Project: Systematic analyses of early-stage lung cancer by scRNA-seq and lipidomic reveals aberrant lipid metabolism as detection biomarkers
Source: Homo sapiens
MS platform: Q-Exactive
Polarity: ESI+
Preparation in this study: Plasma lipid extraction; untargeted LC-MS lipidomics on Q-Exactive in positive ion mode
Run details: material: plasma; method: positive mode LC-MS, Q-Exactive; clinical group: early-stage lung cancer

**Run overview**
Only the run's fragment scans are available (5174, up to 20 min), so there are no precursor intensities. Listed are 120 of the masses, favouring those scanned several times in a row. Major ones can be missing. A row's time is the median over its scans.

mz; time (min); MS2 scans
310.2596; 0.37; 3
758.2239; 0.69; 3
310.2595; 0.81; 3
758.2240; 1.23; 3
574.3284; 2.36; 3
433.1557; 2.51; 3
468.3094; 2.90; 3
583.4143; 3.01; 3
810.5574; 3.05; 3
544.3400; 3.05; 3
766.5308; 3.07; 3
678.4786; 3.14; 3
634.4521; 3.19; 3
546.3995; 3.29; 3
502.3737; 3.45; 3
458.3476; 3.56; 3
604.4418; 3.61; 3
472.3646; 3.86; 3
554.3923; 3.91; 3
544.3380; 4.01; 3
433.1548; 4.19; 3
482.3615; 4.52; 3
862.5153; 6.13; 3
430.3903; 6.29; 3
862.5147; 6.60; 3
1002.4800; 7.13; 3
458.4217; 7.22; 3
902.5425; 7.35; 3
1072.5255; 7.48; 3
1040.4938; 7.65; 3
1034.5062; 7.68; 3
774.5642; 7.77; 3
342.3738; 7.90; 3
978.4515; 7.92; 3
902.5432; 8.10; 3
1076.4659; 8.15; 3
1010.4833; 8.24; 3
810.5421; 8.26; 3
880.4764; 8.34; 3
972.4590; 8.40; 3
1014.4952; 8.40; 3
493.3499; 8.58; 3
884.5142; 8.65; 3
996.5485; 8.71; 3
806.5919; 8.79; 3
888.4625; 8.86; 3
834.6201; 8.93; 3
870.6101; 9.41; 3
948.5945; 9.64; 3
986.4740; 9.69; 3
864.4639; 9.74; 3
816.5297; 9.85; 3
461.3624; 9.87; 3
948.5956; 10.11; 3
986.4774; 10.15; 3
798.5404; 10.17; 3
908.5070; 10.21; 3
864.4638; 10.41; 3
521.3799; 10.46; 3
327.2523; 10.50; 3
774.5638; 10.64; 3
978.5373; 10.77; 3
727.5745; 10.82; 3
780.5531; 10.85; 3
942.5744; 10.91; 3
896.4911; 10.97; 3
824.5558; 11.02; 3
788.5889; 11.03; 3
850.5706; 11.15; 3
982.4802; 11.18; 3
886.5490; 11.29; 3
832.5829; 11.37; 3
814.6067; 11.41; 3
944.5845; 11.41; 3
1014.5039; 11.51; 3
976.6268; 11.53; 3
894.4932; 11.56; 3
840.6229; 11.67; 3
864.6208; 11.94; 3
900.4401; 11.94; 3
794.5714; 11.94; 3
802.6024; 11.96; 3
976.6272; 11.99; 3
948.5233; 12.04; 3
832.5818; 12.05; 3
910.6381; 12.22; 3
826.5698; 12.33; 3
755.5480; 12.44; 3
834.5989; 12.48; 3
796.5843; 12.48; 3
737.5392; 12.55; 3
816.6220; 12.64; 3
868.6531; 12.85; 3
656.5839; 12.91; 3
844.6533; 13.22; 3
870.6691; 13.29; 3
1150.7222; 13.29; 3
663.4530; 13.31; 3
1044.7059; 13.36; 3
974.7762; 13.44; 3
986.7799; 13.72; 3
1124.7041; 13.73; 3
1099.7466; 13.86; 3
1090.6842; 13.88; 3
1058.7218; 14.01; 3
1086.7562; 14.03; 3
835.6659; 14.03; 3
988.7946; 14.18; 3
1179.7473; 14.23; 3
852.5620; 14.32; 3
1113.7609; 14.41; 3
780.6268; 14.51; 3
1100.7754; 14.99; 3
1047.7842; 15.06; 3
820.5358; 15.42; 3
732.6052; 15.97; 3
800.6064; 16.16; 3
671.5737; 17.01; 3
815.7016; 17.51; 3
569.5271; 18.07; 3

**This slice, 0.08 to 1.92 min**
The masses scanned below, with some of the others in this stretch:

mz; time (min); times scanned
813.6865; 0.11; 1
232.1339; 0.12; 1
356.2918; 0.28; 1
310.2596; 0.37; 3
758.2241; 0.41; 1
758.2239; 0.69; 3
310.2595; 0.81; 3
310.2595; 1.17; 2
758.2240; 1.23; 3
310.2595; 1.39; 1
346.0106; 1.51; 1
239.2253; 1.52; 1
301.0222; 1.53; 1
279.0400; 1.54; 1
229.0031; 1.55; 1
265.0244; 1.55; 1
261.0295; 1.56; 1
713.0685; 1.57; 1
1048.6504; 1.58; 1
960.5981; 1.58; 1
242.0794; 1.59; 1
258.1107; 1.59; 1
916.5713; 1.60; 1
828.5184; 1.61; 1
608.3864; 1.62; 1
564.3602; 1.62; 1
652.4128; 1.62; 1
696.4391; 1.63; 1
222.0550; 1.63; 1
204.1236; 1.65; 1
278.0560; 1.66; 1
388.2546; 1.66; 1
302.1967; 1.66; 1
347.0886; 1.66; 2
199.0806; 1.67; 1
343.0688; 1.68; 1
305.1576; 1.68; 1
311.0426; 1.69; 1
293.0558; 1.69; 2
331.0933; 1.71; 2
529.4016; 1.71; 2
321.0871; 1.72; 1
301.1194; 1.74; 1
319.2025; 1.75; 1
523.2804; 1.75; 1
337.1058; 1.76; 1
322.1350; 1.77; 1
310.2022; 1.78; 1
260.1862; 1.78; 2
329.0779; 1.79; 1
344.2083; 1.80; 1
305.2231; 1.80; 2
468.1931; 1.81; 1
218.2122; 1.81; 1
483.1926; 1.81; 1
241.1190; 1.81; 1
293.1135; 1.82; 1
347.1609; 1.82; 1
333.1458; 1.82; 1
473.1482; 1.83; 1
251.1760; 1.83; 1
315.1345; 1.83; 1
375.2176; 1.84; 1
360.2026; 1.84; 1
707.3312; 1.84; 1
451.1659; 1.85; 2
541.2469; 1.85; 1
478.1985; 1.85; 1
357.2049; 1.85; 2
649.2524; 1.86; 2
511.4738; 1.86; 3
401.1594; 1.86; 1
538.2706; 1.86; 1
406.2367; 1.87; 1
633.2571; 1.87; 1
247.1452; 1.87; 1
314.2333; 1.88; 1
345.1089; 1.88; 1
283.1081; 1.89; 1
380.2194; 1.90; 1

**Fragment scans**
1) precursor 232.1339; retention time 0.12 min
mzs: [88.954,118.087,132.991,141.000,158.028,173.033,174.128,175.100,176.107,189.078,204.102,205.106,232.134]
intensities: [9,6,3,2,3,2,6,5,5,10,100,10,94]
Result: The ion is C14H18NO2+.
Annotated peaks:
118.087 C5H12NO2+
174.128 C12H16N+ loss of C2H2O2
176.107 C11H14NO+ loss of C3H4O
204.102 C12H14NO2+ loss of C2H4
232.134 C14H18NO2+ precursor

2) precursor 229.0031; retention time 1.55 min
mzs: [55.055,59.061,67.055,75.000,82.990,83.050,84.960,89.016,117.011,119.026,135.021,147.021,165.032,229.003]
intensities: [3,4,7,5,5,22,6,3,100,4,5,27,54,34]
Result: The ion is C5H11O6P2+. Another ion of the same compound would help confirm this.
Annotated peaks:
67.055 C5H7+
82.990 H4O3P+
83.050 C5H7O+
135.021 C4H8O3P+ loss of CH3O3P
147.021 C5H8O3P+ loss of H3O3P
229.003 C5H11O6P2+ precursor

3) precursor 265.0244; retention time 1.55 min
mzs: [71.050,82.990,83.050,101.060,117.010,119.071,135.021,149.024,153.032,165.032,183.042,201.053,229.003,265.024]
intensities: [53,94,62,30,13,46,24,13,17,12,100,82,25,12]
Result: [M+H]+ of C5H14O8P2, probably OCC(CO)(COP(O)O)COP(O)O.
Annotated peaks:
71.050 C4H7O+
82.990 H4O3P+
83.050 C5H7O+
101.060 C5H9O2+
119.071 C5H11O3+
135.021 C4H8O3P+
153.032 C4H10O4P+
165.032 C5H10O4P+
183.042 C5H12O5P+ loss of H3O3P
229.003 C5H11O6P2+ loss of 2 H2O
265.024 C5H15O8P2+ precursor
Candidates for C5H14O8P2 [M+H]+, with the chance of each:
OCC(CO)(COP(O)O)COP(O)O, p=75%
none of these, p=25%

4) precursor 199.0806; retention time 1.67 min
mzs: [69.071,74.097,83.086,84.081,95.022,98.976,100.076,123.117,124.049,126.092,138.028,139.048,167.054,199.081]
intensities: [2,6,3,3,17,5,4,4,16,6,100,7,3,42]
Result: Losses from the precursor: C2H5NO2 to 124.049.

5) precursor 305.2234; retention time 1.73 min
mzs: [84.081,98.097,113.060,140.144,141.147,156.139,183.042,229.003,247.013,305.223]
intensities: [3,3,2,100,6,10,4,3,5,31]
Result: C18H29N2O2+; most likely C18H28N2O2 as [M+H]+. No structure assigned.
Annotated peaks:
140.144 C9H18N+
156.139 C9H18NO+
305.223 C18H29N2O2+ precursor
Candidates for C18H28N2O2 [M+H]+, with the chance of each:
CCCCN1CCCCC1C(=O)Nc1c(C)cc(O)cc1C, p=14%
CCCC[N+]1([O-])CCCCC1C(=O)Nc1c(C)cccc1C, p=14%
CCCCN1CCCCC1C(=O)Nc1c(C)ccc(O)c1C, p=6%
none of these, p=66%

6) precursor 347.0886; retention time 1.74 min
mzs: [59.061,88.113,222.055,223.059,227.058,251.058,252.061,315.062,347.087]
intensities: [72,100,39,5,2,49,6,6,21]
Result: C16H15N2O7+; most likely C16H14N2O7 as [M+H]+. No structure assigned. Likely class: Benzene and substituted derivatives.
Annotated peaks:
59.061 C2H7N2+
222.055 C14H8NO2+
251.058 C12H11O6+ loss of C4H4N2O
315.062 C15H11N2O6+ loss of CH4O
347.087 C16H15N2O7+ precursor
Candidates for C16H14N2O7 [M+H]+, with the chance of each:
COC(=O)c1c(C)nc(CO)c(C(=O)O)c1-c1ccccc1[N+](=O)[O-], p=27%
COC(=O)c1c(C)nc(CO)c(C(=O)O)c1-c1cccc([N+](=O)[O-])c1 (in silico), p=3%
COC(=O)c1c(CO)nc(C)c(C(=O)O)c1-c1ccccc1[N+](=O)[O-] (in silico), p=3%
none of these, p=67%

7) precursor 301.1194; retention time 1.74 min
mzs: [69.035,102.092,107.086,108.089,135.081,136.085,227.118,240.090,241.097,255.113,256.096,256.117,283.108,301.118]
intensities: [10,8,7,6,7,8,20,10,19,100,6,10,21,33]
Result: C16H17N2O4+; most likely C16H16N2O4 as [M+H]+. No structure assigned.
Annotated peaks:
69.035 C4H5O+
107.086 C8H11+
135.081 C9H11O+
227.118 C14H15N2O+ loss of C2H2O3
240.090 C14H12N2O2+•
241.097 C14H13N2O2+ loss of C2H4O2
255.113 C15H15N2O2+ loss of CH2O2
283.108 C16H15N2O3+ loss of H2O
301.118 C16H17N2O4+ precursor

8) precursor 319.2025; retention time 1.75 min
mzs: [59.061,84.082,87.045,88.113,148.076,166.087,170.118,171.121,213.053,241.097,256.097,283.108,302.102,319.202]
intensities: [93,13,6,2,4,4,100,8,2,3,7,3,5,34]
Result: C18H27N2O3+; most likely C18H26N2O3 as [M+H]+. No structure assigned.
Annotated peaks:
59.061 C2H7N2+
84.082 C5H10N+
87.045 C4H7O2+
170.118 C9H16NO2+
319.202 C18H27N2O3+ precursor
Candidates for C18H26N2O3 [M+H]+, with the chance of each:
CC(=O)OCCN1CCCCC1C(=O)Nc1c(C)cccc1C (in silico), p=6%
4-[4-(N-propanoylanilino)piperidin-1-yl]butanoic acid, CCC(=O)N(c1ccccc1)C1CCN(CCCC(=O)O)CC1, p=6%
Cc1cccc(C)c1NC(=O)C1CCCCN1CCCC(=O)O (in silico), p=4%
none of these, p=84%

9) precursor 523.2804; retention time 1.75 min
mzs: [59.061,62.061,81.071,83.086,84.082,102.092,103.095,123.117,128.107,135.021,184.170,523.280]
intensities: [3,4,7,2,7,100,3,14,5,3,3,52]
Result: Small ions: 123.117 C9H15+, 84.082 C5H10N+, 81.071 C6H9+. Ranked ion formulas (unconfirmed): C30H39N2O6+, score 0.17.

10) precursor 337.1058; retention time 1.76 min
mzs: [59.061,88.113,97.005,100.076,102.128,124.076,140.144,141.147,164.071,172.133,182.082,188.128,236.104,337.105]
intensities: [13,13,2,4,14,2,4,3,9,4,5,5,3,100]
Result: Best ion formula, uncertain: C15H22KO6+. Another ion of the same compound would help confirm this.

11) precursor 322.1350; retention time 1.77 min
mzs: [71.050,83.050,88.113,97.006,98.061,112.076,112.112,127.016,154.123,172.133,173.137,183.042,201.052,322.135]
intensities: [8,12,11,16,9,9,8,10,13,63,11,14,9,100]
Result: Small ions: 112.112 C7H14N+, 88.113 C5H14N+.

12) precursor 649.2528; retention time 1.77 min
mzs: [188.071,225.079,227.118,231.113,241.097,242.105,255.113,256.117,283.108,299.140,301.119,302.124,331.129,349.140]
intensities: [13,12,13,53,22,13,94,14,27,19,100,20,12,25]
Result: Best ion formula, uncertain: C33H37N4O10+.
Annotated peaks:
188.071 C11H10NO2+
225.079 C12H9N4O+
227.118 C14H15N2O+
231.113 C13H15N2O2+
241.097 C14H13N2O2+
242.105 C11H16NO5+
255.113 C15H15N2O2+
283.108 C16H15N2O3+
299.140 C17H19N2O3+
301.119 C16H17N2O4+
349.140 C17H21N2O6+

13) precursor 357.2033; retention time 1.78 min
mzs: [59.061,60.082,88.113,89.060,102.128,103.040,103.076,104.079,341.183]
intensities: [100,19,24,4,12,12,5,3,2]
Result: Small ions: 103.040 C4H7O3+, 102.128 C6H16N+, 88.113 C5H14N+, 60.082 C3H10N+, 59.061 C2H7N2+. Ranked ion formulas (unconfirmed): C17H29N2O6+, score 0.16.

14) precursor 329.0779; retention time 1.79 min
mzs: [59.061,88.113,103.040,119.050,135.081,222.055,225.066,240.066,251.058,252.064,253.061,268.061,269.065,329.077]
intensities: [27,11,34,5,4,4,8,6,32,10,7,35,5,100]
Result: Best ion formula, uncertain: C16H13N2O6+.
Annotated peaks:
103.040 C4H7O3+
119.050 C8H7O+
222.055 C14H8NO2+
225.066 C13H9N2O2+
240.066 C14H10NO3+ loss of C2H3NO3
251.058 C15H9NO3+•
268.061 C15H10NO4+ loss of CH3NO2
329.077 C16H13N2O6+ precursor
Candidates, with the chance of each:
COC(=O)c1c(C)nc2c(c1-c1ccccc1[N+](=O)[O-])C(=O)OC2 as [M+H]+, p=23%
COC(=O)c1c(C)nc(CO)c(C(=O)O)c1-c1ccccc1[N+](=O)[O-] as [M+H-H2O]+, p=18%
COC(=O)c1c(C)nc2c(c1-c1cccc([N+](=O)[O-])c1)C(=O)OC2 as [M+H]+, p=3%
none of these, p=56%

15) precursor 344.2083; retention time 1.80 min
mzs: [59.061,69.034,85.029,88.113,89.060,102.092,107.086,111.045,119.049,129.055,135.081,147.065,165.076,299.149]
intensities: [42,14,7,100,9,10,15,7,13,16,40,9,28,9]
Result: Best ion formula, uncertain: C17H30NO6+. This spectrum alone may not be enough to confirm it.
Annotated peaks:
69.034 C4H5O+
85.029 C4H5O2+
88.113 C5H14N+
89.060 C4H9O2+
102.092 C5H12NO+
107.086 C8H11+
111.045 C6H7O2+
119.049 C8H7O+
129.055 C6H9O3+
135.081 C9H11O+
147.065 C6H11O4+
165.076 C6H13O5+
299.149 C15H23O6+ loss of C2H7N

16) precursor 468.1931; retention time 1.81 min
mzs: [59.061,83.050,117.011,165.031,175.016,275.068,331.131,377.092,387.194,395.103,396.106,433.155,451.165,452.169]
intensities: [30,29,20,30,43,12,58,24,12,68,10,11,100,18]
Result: Small ions: 59.061 C2H7N2+. Ranked ion formulas (unconfirmed): C21H31N3O7P+, score 0.14; C20H30N5O6S+, score 0.10.

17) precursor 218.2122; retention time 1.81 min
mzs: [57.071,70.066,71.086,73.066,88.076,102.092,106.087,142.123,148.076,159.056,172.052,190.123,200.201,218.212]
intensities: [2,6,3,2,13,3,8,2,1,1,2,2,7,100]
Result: C12H28NO2+; most likely C12H27NO2 as [M+H]+. No structure assigned. Likely class: Organonitrogen compounds.
Annotated peaks:
57.071 C4H9+
70.066 C4H8N+
71.086 C5H11+
73.066 C4H9O+
88.076 C4H10NO+
102.092 C5H12NO+
106.087 C4H12NO2+
200.201 C12H26NO+ loss of H2O
218.212 C12H28NO2+ precursor
Candidates for C12H27NO2 [M+H]+, with the chance of each:
2-[2-hydroxyethyl(octyl)amino]ethanol, CCCCCCCCN(CCO)CCO, p=44%
none of these, p=56%

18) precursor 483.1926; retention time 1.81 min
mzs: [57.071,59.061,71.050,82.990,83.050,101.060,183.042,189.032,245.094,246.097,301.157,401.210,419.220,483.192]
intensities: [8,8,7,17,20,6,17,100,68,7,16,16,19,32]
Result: Reads as metal adduct ion.

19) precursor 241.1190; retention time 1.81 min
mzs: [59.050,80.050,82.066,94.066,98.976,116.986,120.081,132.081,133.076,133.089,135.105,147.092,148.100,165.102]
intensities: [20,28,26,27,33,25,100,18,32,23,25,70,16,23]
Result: Small ions: 147.092 C9H11N2+, 133.076 C8H9N2+, 132.081 C9H10N+, 120.081 C8H10N+, 94.066 C6H8N+, 82.066 C5H8N+, 80.050 C5H6N+, 59.050 C3H7O+. Possible markers: 120.081 (phenylalanine immonium).

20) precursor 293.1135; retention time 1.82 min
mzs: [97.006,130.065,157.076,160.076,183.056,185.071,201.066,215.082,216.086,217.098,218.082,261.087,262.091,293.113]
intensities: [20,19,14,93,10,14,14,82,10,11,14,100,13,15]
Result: Likely calcium adduct ion: CaC11H22N2O3Na+.

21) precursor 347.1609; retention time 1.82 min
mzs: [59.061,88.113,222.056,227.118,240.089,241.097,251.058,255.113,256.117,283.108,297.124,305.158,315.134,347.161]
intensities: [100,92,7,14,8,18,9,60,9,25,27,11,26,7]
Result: Best ion formula, uncertain: C18H23N2O5+. This spectrum alone may not be enough to confirm it.
Annotated peaks:
59.061 C2H7N2+
88.113 C5H14N+
227.118 C14H15N2O+
240.089 C11H14NO5+
241.097 C14H13N2O2+
255.113 C15H15N2O2+ loss of C3H8O3
283.108 C16H15N2O3+
297.124 C17H17N2O3+
315.134 C17H19N2O4+ loss of CH4O
347.161 C18H23N2O5+ precursor

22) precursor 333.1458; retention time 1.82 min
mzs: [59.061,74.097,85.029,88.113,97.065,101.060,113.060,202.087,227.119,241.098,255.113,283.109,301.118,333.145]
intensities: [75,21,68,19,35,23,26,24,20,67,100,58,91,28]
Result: C17H21N2O5+; most likely C17H20N2O5 as [M+H]+. No structure assigned.
Annotated peaks:
59.061 C2H7N2+
74.097 C4H12N+
85.029 C4H5O2+
88.113 C5H14N+
97.065 C6H9O+
101.060 C5H9O2+
113.060 C6H9O2+
202.087 C12H12NO2+
227.119 C14H15N2O+
241.098 C14H13N2O2+ loss of C3H8O3
255.113 C15H15N2O2+ loss of C2H6O3
283.109 C16H15N2O3+
301.118 C16H17N2O4+ loss of CH4O
333.145 C17H21N2O5+ precursor

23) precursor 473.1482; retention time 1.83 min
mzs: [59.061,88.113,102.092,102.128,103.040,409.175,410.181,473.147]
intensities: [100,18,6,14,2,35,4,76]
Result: Small ions: 102.128 C6H16N+, 88.113 C5H14N+, 59.061 C2H7N2+.

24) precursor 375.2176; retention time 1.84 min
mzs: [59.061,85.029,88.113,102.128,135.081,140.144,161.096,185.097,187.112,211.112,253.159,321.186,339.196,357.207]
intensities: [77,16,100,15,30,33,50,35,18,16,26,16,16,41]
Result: The ion is C22H31O5+. Likely class: Steroids and steroid derivatives.
Annotated peaks:
85.029 C4H5O2+
135.081 C9H11O+
161.096 C11H13O+
185.097 C13H13O+
187.112 C13H15O+
211.112 C15H15O+
253.159 C18H21O+
321.186 C22H25O2+ loss of 3 H2O
339.196 C22H27O3+ loss of 2 H2O
357.207 C22H29O4+ loss of H2O

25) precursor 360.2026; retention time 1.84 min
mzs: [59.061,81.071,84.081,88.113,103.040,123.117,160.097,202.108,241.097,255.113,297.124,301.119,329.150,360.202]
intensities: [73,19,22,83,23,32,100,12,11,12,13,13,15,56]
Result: Best ion formula, uncertain: C17H30NO7+. This spectrum alone may not be enough to confirm it.
Annotated peaks:
81.071 C6H9+
84.081 C5H10N+
88.113 C5H14N+
103.040 C4H7O3+
123.117 C9H15+
160.097 C7H14NO3+
202.108 C9H16NO4+
241.097 C11H15NO5+•
255.113 C12H17NO5+•
360.202 C17H30NO7+ precursor

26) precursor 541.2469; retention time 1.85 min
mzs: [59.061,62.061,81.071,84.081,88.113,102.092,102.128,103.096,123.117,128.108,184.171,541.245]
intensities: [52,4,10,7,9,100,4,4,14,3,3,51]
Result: Small ions: 123.117 C9H15+, 88.113 C5H14N+, 84.081 C5H10N+, 81.071 C6H9+, 59.061 C2H7N2+.

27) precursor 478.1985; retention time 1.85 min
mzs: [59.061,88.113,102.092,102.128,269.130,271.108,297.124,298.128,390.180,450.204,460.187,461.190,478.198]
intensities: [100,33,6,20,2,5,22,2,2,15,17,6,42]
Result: Best ion formula, uncertain: C26H28N3O6+. A better scan would help confirm this.
Annotated peaks:
59.061 C2H7N2+
88.113 C5H14N+
102.092 C5H12NO+
102.128 C6H16N+
271.108 C15H15N2O3+
297.124 C17H17N2O3+
450.204 C25H28N3O5+ loss of CO
460.187 C26H26N3O5+ loss of H2O
478.198 C26H28N3O6+ precursor

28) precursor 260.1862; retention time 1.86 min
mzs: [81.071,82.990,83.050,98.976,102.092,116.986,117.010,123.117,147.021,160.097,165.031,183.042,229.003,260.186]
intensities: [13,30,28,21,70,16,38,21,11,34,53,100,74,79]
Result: Best ion formula, uncertain: C13H26NO4+. Some main peaks are unassigned, so the spectrum may be mixed.

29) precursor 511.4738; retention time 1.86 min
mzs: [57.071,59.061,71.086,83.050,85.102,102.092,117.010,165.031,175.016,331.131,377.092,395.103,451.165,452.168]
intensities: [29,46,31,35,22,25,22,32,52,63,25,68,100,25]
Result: The ion is C32H63O4+. A better scan would help confirm this. Some main peaks are unassigned, so the spectrum may be mixed.

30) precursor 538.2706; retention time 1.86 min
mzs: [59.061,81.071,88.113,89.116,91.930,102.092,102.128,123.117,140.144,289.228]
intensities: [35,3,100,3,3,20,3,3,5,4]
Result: Small ions: 140.144 C9H18N+, 88.113 C5H14N+, 59.061 C2H7N2+.

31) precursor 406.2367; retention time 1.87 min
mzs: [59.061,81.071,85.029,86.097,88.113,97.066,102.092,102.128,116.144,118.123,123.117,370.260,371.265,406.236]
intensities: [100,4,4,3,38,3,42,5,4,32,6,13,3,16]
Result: Losses from the precursor: HCl to 370.260. Small ions: 123.117 C9H15+, 118.123 C6H16NO+, 102.128 C6H16N+, 88.113 C5H14N+, 59.061 C2H7N2+. Ranked ion formulas (unconfirmed): C18H36N3O5S+, score 0.11.

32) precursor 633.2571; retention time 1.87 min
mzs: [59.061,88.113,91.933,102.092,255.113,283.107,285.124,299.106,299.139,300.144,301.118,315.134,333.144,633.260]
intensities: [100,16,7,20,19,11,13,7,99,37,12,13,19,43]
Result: Best ion formula, uncertain: C33H37N4O9+. This spectrum alone may not be enough to confirm it.
Annotated peaks:
59.061 C2H7N2+
88.113 C5H14N+
102.092 C5H12NO+
255.113 C15H15N2O2+
285.124 C16H17N2O3+
299.106 C16H15N2O4+
299.139 C17H19N2O3+
301.118 C16H17N2O4+
633.260 C33H37N4O9+ precursor

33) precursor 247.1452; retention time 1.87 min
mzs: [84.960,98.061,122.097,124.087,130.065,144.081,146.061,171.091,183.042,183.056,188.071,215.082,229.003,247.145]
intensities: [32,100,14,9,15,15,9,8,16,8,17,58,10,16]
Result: Best ion formula, uncertain: C14H19N2O2+.
Annotated peaks:
98.061 C5H8NO+
122.097 C8H12N+
130.065 C9H8N+
144.081 C10H10N+
146.061 C9H8NO+
171.091 C11H11N2+ loss of C3H8O2
188.071 C11H10NO2+ loss of C3H9N
247.145 C14H19N2O2+ precursor

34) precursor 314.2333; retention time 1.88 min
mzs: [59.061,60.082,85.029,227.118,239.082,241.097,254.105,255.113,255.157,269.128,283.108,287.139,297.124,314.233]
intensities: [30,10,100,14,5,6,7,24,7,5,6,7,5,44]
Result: The ion is C17H32NO4+. Likely class: Fatty Acyls. A better scan would help confirm this.
Annotated peaks:
60.082 C3H10N+
85.029 C4H5O2+
314.233 C17H32NO4+ precursor

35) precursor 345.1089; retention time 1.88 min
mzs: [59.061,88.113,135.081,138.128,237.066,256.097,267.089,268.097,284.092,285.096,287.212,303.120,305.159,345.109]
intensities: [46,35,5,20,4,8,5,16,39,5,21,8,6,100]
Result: Best ion formula, uncertain: C17H17N2O6+.
Annotated peaks:
59.061 C2H7N2+
135.081 C9H11O+
237.066 C14H9N2O2+
256.097 C15H14NO3+ loss of C2H3NO3
267.089 C13H15O6+ loss of C4H2N2
268.097 C16H14NO3+ loss of CH3NO3
284.092 C16H14NO4+ loss of CH3NO2
345.109 C17H17N2O6+ precursor
Candidates for C17H16N2O6 [M+H]+, with the chance of each:
Dehydronifedipine, COC(=O)c1c(C)nc(C)c(C(=O)OC)c1-c1ccccc1[N+](=O)[O-], p=47%
none of these, p=53%

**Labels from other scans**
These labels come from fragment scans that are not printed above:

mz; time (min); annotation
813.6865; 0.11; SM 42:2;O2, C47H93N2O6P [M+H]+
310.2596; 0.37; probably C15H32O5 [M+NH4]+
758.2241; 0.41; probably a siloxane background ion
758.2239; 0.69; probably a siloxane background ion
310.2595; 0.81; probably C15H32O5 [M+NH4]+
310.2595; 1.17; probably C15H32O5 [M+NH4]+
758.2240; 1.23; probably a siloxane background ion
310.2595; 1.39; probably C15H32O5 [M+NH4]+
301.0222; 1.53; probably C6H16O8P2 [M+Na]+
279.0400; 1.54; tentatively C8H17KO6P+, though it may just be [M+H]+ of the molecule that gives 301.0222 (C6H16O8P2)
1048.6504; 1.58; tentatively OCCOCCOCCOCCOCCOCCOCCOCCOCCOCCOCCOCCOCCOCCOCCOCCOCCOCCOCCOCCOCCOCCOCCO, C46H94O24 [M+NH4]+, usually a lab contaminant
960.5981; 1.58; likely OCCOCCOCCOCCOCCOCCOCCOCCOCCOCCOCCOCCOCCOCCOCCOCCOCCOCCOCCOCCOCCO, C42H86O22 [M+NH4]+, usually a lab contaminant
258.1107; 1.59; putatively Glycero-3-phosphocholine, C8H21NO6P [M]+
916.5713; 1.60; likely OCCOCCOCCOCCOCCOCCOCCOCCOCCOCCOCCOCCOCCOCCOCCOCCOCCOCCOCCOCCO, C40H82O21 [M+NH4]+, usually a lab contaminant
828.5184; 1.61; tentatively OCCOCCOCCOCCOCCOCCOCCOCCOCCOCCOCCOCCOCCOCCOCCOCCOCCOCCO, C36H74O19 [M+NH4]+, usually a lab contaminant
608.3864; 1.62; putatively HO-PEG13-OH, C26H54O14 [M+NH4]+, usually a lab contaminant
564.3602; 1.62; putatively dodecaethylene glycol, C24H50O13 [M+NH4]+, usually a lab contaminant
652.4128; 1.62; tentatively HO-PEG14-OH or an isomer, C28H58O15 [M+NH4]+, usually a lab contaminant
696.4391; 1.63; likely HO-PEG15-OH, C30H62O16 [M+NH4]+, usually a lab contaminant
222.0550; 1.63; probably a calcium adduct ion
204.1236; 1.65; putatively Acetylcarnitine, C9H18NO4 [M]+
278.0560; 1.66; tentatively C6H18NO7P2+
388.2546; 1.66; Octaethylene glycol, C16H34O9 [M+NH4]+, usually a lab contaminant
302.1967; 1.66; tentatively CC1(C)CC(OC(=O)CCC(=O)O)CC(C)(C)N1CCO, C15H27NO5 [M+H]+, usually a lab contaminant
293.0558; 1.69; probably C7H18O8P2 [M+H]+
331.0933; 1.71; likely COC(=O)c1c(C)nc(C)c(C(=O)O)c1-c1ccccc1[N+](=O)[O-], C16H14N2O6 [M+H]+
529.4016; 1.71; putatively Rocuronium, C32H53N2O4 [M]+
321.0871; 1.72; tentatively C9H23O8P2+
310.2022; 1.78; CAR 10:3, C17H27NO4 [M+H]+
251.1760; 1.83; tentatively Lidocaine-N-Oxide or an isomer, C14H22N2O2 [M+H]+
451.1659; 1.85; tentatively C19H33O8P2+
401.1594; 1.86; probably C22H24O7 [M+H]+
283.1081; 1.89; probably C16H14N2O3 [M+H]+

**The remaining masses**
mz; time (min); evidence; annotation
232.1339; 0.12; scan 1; C14H18NO2+
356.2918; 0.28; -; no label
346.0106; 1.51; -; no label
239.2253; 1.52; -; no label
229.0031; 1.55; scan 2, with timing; probably [M+H-2H2O]+ of the molecule that gives 265.0244 (likely OCC(CO)(COP(O)O)COP(O)O)
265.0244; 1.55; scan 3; likely OCC(CO)(COP(O)O)COP(O)O, C5H14O8P2 [M+H]+
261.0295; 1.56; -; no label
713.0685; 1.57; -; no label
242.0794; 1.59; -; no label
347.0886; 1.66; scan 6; probably C16H14N2O7 [M+H]+
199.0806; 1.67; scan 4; no label
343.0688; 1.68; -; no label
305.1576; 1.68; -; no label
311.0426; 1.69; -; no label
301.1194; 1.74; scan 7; probably C16H16N2O4 [M+H]+
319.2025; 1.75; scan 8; probably C18H26N2O3 [M+H]+
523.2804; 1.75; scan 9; no label
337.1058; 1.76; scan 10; tentatively C15H22KO6+
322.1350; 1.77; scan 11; no label
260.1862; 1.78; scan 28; tentatively C13H26NO4+ (the spectrum may be mixed)
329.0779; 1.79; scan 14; tentatively C16H13N2O6+
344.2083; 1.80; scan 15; tentatively C17H30NO6+
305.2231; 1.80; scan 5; probably C18H28N2O2 [M+H]+
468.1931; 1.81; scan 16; no label
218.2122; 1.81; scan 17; probably C12H27NO2 [M+H]+
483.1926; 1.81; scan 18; probably a metal adduct ion
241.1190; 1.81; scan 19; no label
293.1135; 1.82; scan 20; probably a calcium adduct ion
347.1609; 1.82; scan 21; tentatively C18H23N2O5+
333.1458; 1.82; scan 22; probably C17H20N2O5 [M+H]+
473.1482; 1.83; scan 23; no label
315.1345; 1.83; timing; probably [M+H-H2O]+ of the molecule that gives 333.1458 (C17H20N2O5)
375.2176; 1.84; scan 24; C22H31O5+
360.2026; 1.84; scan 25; tentatively C17H30NO7+
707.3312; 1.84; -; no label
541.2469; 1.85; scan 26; no label
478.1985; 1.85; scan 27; tentatively C26H28N3O6+
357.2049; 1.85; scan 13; no label
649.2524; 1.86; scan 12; tentatively C33H37N4O10+
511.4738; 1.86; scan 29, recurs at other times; probably C32H63O4+ (the spectrum may be mixed) (perhaps background, or a peak's tail)
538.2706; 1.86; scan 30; no label
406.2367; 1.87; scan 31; no label
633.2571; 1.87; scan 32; tentatively C33H37N4O9+
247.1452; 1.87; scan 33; tentatively C14H19N2O2+
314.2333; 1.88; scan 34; probably C17H32NO4+
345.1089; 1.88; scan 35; tentatively C17H17N2O6+
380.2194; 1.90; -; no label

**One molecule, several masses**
- At 1.55 min, 2 masses probably come from one molecule, likely OCC(CO)(COP(O)O)COP(O)O (C5H14O8P2): 265.0244 [M+H]+ and 229.0031 [M+H-2H2O]+.
- At 1.82 min, 2 masses probably come from one molecule, C17H20N2O5: 333.1458 [M+H]+ and 315.1345 [M+H-H2O]+.